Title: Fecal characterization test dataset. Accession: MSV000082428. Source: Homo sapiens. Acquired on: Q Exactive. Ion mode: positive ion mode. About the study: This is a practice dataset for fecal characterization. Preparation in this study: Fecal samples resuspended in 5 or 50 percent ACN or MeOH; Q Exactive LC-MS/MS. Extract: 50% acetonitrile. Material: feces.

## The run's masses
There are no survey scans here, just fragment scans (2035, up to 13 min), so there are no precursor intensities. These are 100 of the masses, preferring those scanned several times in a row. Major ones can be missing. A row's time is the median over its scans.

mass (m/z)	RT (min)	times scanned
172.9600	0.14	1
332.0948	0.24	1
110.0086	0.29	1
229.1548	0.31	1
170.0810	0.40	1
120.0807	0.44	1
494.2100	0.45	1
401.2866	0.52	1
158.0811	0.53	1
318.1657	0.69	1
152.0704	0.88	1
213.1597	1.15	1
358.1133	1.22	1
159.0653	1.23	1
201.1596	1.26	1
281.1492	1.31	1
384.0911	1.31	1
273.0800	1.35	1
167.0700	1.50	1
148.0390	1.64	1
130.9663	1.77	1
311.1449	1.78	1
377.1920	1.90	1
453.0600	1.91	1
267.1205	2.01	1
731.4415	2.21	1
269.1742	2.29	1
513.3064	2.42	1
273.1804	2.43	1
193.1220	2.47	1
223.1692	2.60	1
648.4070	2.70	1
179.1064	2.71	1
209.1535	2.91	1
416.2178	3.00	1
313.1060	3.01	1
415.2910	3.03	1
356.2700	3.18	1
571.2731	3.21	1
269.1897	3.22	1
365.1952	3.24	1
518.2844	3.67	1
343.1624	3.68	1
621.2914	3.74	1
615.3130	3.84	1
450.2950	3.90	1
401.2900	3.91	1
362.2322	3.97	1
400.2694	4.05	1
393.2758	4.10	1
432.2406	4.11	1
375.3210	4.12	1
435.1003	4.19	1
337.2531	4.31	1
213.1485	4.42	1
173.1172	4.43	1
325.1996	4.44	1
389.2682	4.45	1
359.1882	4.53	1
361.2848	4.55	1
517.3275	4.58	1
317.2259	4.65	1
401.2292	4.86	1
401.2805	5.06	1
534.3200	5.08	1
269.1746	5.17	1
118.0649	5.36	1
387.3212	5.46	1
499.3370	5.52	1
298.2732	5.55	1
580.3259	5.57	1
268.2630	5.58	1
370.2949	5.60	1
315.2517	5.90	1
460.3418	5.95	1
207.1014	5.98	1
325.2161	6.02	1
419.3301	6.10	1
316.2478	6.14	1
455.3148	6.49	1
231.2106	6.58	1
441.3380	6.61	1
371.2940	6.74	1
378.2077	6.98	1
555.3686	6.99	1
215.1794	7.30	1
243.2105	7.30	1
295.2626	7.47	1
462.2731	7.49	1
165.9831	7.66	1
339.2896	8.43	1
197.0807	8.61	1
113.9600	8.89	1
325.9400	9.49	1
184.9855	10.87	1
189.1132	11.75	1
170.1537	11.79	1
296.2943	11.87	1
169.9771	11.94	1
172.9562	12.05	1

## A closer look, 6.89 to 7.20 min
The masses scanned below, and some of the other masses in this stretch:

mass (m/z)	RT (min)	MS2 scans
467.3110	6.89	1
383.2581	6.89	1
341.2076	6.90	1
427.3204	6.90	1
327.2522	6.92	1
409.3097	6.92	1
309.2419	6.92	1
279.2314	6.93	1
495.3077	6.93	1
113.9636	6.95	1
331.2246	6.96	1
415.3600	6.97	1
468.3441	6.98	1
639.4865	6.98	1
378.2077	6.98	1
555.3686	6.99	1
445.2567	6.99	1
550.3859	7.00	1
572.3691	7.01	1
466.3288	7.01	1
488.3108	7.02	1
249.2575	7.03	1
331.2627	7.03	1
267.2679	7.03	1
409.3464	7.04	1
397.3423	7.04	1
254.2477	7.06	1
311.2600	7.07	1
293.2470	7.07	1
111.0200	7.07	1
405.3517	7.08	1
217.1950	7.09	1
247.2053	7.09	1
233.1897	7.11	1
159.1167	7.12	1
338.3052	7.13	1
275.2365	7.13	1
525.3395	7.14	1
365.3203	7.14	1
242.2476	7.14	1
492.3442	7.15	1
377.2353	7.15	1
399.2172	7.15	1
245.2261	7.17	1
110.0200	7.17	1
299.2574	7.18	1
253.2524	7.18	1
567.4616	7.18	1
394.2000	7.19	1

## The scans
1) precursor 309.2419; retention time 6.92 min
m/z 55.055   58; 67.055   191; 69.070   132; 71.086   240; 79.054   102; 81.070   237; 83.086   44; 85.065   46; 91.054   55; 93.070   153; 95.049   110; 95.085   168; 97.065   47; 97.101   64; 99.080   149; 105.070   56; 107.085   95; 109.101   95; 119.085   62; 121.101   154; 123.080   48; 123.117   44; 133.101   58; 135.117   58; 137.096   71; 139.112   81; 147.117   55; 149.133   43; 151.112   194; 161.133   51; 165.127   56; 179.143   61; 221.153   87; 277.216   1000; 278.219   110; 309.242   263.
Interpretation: Precursor loses CH4O to 277.216. Probably FA 18:3;O methyl ester, C19H32O3, as [M+H]+.

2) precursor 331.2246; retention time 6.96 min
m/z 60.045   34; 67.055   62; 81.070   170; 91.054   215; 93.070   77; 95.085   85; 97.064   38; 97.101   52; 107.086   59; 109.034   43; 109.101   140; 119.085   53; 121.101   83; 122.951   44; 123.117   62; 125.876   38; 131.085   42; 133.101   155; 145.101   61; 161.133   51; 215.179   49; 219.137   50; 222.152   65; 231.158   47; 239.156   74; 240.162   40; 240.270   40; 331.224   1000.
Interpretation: Comes out with scan 1, and together they fit one molecule, C19H32O3, as [M+H]+ there and [M+Na]+ here. Tentatively the lipid FA 18:3;O methyl ester (C19H32O3, [M+Na]+). This ion alone may not settle the call.

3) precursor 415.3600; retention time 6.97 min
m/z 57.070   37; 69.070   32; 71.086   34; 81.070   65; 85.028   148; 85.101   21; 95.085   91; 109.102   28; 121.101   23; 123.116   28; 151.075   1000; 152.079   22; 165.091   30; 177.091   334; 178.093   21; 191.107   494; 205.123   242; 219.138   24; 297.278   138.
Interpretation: Fragments with one fitting formula: 95.085 C7H11+, 85.028 C4H5O2+, 81.070 C6H9+. Formula candidates: C25H51O2S+ 0.13.

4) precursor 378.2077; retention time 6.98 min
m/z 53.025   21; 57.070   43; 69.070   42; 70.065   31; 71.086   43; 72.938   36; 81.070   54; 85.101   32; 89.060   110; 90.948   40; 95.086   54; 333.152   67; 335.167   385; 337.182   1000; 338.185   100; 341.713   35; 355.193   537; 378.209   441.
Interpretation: Fragments with one fitting formula: 95.086 C7H11+, 89.060 C4H9O2+, 81.070 C6H9+.

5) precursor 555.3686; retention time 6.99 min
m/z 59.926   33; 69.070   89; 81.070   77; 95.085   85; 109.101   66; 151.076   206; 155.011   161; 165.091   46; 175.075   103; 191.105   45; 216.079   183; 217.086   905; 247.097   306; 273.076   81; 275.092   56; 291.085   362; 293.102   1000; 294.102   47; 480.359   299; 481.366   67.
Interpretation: Fragments with one fitting formula: 151.076 C9H11O2+, 109.101 C8H13+, 95.085 C7H11+, 81.070 C6H9+, 69.070 C5H9+.

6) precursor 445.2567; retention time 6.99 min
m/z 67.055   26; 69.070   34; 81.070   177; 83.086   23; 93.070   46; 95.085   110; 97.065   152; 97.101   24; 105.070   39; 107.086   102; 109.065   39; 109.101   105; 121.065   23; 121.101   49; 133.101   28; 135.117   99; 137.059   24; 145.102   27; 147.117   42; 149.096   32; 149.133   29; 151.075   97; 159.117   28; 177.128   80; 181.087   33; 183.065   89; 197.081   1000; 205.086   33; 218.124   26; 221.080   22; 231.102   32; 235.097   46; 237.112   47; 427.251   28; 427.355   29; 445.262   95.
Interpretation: Tentative composition C26H37O6+.

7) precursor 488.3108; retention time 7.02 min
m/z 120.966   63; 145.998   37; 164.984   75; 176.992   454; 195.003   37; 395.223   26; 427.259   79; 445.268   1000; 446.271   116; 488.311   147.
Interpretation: Probably LPE O-18:1, C23H48NO6P, as [M+Na]+.

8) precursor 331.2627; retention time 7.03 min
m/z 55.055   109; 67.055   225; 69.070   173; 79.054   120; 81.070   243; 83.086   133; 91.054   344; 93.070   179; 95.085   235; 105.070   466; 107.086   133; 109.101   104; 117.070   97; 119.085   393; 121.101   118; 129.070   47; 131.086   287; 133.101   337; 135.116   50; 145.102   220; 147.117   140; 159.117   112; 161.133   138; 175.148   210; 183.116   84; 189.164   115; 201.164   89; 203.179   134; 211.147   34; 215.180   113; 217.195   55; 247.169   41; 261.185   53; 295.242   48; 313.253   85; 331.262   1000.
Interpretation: Precursor loses H2O to 313.253, 2 H2O to 295.242. Ion C22H35O2+, likely [M+H]+ of C22H34O2; structure open. Class: Fatty Acyls.

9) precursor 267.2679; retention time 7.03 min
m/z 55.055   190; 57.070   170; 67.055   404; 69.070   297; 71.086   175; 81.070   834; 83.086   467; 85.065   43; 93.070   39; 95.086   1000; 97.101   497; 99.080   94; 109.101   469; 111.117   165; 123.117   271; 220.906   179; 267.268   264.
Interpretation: Tentatively the lipid FOH 18:2 (C18H34O, [M+H]+).

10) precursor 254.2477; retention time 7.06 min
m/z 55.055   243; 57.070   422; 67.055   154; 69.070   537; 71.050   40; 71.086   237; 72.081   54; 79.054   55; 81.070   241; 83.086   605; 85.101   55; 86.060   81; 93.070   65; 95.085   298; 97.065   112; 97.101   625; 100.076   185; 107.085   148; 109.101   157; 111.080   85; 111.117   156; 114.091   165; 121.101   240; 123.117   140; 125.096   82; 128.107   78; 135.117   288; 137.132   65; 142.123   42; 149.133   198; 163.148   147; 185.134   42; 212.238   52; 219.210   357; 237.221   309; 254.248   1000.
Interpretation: Precursor loses NH3 to 237.221, H2O + NH3 to 219.210. Assigned ions: 97.101 C7H13+, 83.086 C6H11+, 69.070 C5H9+. Ion C16H32NO+, likely [M+H]+ of C16H31NO; structure open. Class: Fatty Acyls.

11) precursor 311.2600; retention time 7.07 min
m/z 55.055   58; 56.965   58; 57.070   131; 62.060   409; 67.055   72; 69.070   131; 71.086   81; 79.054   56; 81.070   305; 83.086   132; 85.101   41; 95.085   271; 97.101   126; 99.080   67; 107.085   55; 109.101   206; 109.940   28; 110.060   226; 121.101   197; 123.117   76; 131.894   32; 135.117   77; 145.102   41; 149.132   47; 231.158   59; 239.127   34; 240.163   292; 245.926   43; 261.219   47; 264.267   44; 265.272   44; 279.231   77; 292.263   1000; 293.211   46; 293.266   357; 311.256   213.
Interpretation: Fragments with one fitting formula: 110.060 C6H8NO+, 109.101 C8H13+, 95.085 C7H11+, 81.070 C6H9+, 62.060 C2H8NO+.

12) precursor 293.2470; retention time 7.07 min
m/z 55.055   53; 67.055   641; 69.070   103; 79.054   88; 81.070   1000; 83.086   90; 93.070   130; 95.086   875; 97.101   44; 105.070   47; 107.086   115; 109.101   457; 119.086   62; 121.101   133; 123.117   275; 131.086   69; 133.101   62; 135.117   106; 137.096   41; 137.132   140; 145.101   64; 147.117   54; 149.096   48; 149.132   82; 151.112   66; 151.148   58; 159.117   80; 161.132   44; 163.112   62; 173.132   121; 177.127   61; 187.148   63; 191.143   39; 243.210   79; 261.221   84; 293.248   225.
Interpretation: Fragment formulas: 95.086 C7H11+, 81.070 C6H9+, 67.055 C5H7+. Tentatively the lipid FA 18:3 methyl ester (C19H32O2, [M+H]+).

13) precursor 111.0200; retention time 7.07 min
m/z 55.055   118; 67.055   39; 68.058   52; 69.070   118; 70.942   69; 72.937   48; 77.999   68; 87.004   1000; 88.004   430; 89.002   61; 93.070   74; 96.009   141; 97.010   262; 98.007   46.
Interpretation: Unknown.

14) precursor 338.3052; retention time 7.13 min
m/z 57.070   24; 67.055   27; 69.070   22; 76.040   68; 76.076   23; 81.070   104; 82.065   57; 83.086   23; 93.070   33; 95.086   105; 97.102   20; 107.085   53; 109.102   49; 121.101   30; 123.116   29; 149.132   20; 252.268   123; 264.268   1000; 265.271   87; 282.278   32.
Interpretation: Composition C21H40NO2+; not identified further.

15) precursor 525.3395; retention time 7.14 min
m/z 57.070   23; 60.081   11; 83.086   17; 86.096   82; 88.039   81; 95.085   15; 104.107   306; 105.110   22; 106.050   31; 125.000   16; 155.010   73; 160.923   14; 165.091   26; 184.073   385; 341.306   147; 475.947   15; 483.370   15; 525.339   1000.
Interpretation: Fragments with one fitting formula: 106.050 C3H8NO3+, 104.107 C5H14NO+, 88.039 C3H6NO2+, 86.096 C5H12N+, 57.070 C4H9+. Often a marker: 104.107 (choline); isomers are possible.

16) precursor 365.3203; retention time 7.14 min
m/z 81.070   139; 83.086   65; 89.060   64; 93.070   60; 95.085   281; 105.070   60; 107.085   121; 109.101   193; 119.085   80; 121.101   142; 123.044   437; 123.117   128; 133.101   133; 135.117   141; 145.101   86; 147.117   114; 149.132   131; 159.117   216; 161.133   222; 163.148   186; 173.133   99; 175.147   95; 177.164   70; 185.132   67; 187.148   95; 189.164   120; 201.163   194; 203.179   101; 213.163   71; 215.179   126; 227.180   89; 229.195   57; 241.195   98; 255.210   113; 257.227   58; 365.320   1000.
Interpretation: Tentative composition C27H41+.

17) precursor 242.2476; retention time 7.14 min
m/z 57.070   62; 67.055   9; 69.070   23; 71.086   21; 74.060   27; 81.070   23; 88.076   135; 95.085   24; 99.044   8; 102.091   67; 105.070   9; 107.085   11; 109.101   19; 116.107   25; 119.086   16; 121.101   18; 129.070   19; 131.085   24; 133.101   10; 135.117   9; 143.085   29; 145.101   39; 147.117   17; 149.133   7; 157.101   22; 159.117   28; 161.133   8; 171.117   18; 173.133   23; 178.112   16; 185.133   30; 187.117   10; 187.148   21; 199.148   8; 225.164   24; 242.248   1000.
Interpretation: Ion C15H32NO+, likely [M+H]+ of C15H31NO; structure open. A better scan would help confirm this.
Possible structures for C15H31NO [M+H]+ (probability): Pentadecanamide, CCCCCCCCCCCCCCC(N)=O (0.30); 4-undecylmorpholine, CCCCCCCCCCCN1CCOCC1 (0.04); other (0.66)

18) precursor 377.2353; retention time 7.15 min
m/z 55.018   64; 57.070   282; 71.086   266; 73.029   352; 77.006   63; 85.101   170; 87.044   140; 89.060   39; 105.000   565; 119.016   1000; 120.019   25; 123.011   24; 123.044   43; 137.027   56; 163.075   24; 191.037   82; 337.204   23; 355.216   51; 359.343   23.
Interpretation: Ion C19H37O5S+, likely [M+H]+ of C19H36O5S; structure open. Class: Carboxylic acids and derivatives.

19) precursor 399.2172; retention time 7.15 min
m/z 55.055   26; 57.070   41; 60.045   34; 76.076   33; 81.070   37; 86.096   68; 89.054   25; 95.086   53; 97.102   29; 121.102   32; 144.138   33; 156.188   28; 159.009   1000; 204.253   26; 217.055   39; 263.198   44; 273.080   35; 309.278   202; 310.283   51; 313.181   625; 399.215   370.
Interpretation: Elutes with scan 18, and together they fit one molecule, C19H36O5S, as [M+H]+ there and [M+Na]+ here. The ion is then C19H36NaO5S+.

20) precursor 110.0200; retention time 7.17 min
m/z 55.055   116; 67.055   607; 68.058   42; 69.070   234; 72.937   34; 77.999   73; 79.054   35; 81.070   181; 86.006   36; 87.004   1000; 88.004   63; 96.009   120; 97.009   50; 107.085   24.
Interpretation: No annotation.

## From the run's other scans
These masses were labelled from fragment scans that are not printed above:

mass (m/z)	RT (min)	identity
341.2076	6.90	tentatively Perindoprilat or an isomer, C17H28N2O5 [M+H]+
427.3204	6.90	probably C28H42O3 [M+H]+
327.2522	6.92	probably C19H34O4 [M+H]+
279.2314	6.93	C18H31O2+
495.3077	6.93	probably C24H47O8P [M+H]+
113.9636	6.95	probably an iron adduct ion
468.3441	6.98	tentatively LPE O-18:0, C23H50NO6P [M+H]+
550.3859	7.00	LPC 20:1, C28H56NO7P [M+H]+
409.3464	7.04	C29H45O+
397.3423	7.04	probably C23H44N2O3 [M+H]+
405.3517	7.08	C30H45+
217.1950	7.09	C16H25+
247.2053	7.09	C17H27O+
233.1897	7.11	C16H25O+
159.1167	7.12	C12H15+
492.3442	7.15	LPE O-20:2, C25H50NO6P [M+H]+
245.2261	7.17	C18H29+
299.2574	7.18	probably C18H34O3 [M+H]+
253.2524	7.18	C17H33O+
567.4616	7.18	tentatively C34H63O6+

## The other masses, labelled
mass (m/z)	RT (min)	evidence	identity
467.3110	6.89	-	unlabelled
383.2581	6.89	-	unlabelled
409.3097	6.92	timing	probably [M+H-H2O]+ of the molecule that gives 427.3204 (C28H42O3)
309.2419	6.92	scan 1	likely FA 18:3;O methyl ester, C19H32O3 [M+H]+
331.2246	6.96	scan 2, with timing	probably [M+Na]+ of the molecule that gives 309.2419 (likely FA 18:3;O methyl ester)
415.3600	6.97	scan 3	unlabelled
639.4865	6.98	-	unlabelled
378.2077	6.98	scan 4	unlabelled
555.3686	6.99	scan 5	unlabelled
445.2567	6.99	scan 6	tentatively C26H37O6+
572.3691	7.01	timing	probably [M+Na]+ of the molecule that gives 550.3859 (LPC 20:1)
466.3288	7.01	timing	probably [M+H]+ of the molecule that gives 488.3108 (likely LPE O-18:1)
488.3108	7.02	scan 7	likely LPE O-18:1, C23H48NO6P [M+Na]+
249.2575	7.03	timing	probably [M+H-H2O]+ of the molecule that gives 267.2679 (tentatively FOH 18:2)
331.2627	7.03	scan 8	probably C22H34O2 [M+H]+
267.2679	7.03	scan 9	tentatively FOH 18:2, C18H34O [M+H]+
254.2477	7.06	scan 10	probably C16H31NO [M+H]+
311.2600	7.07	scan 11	unlabelled
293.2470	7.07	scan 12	tentatively FA 18:3 methyl ester, C19H32O2 [M+H]+
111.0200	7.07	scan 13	unlabelled
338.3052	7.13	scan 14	C21H40NO2+
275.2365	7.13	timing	probably [M+H-H2O]+ of the molecule that gives 293.2470 (tentatively FA 18:3 methyl ester)
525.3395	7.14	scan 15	unlabelled
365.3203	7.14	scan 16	tentatively C27H41+
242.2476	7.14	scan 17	probably C15H31NO [M+H]+
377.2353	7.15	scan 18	probably C19H36O5S [M+H]+
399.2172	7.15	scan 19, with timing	probably [M+Na]+ of the molecule that gives 377.2353 (C19H36O5S)
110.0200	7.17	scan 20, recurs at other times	unlabelled (perhaps background, or a peak's tail)
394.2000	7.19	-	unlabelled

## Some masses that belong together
- At 6.90 min, 2 masses probably come from one molecule, C28H42O3: 427.3204 [M+H]+ and 409.3097 [M+H-H2O]+.
- At 6.92 min, 2 masses probably come from one molecule, likely FA 18:3;O methyl ester (C19H32O3): 309.2419 [M+H]+ and 331.2246 [M+Na]+.
- At 7.00 min, 2 masses probably come from one molecule, LPC 20:1 (C28H56NO7P): 550.3859 [M+H]+ and 572.3691 [M+Na]+.
- At 7.02 min, 2 masses probably come from one molecule, likely LPE O-18:1 (C23H48NO6P): 488.3108 [M+Na]+ and 466.3288 [M+H]+.
- At 7.03 min, 2 masses probably come from one molecule, tentatively FOH 18:2 (C18H34O): 267.2679 [M+H]+ and 249.2575 [M+H-H2O]+.
- At 7.07 min, 2 masses probably come from one molecule, tentatively FA 18:3 methyl ester (C19H32O2): 293.2470 [M+H]+ and 275.2365 [M+H-H2O]+.
- At 7.15 min, 2 masses probably come from one molecule, C19H36O5S: 377.2353 [M+H]+ and 399.2172 [M+Na]+.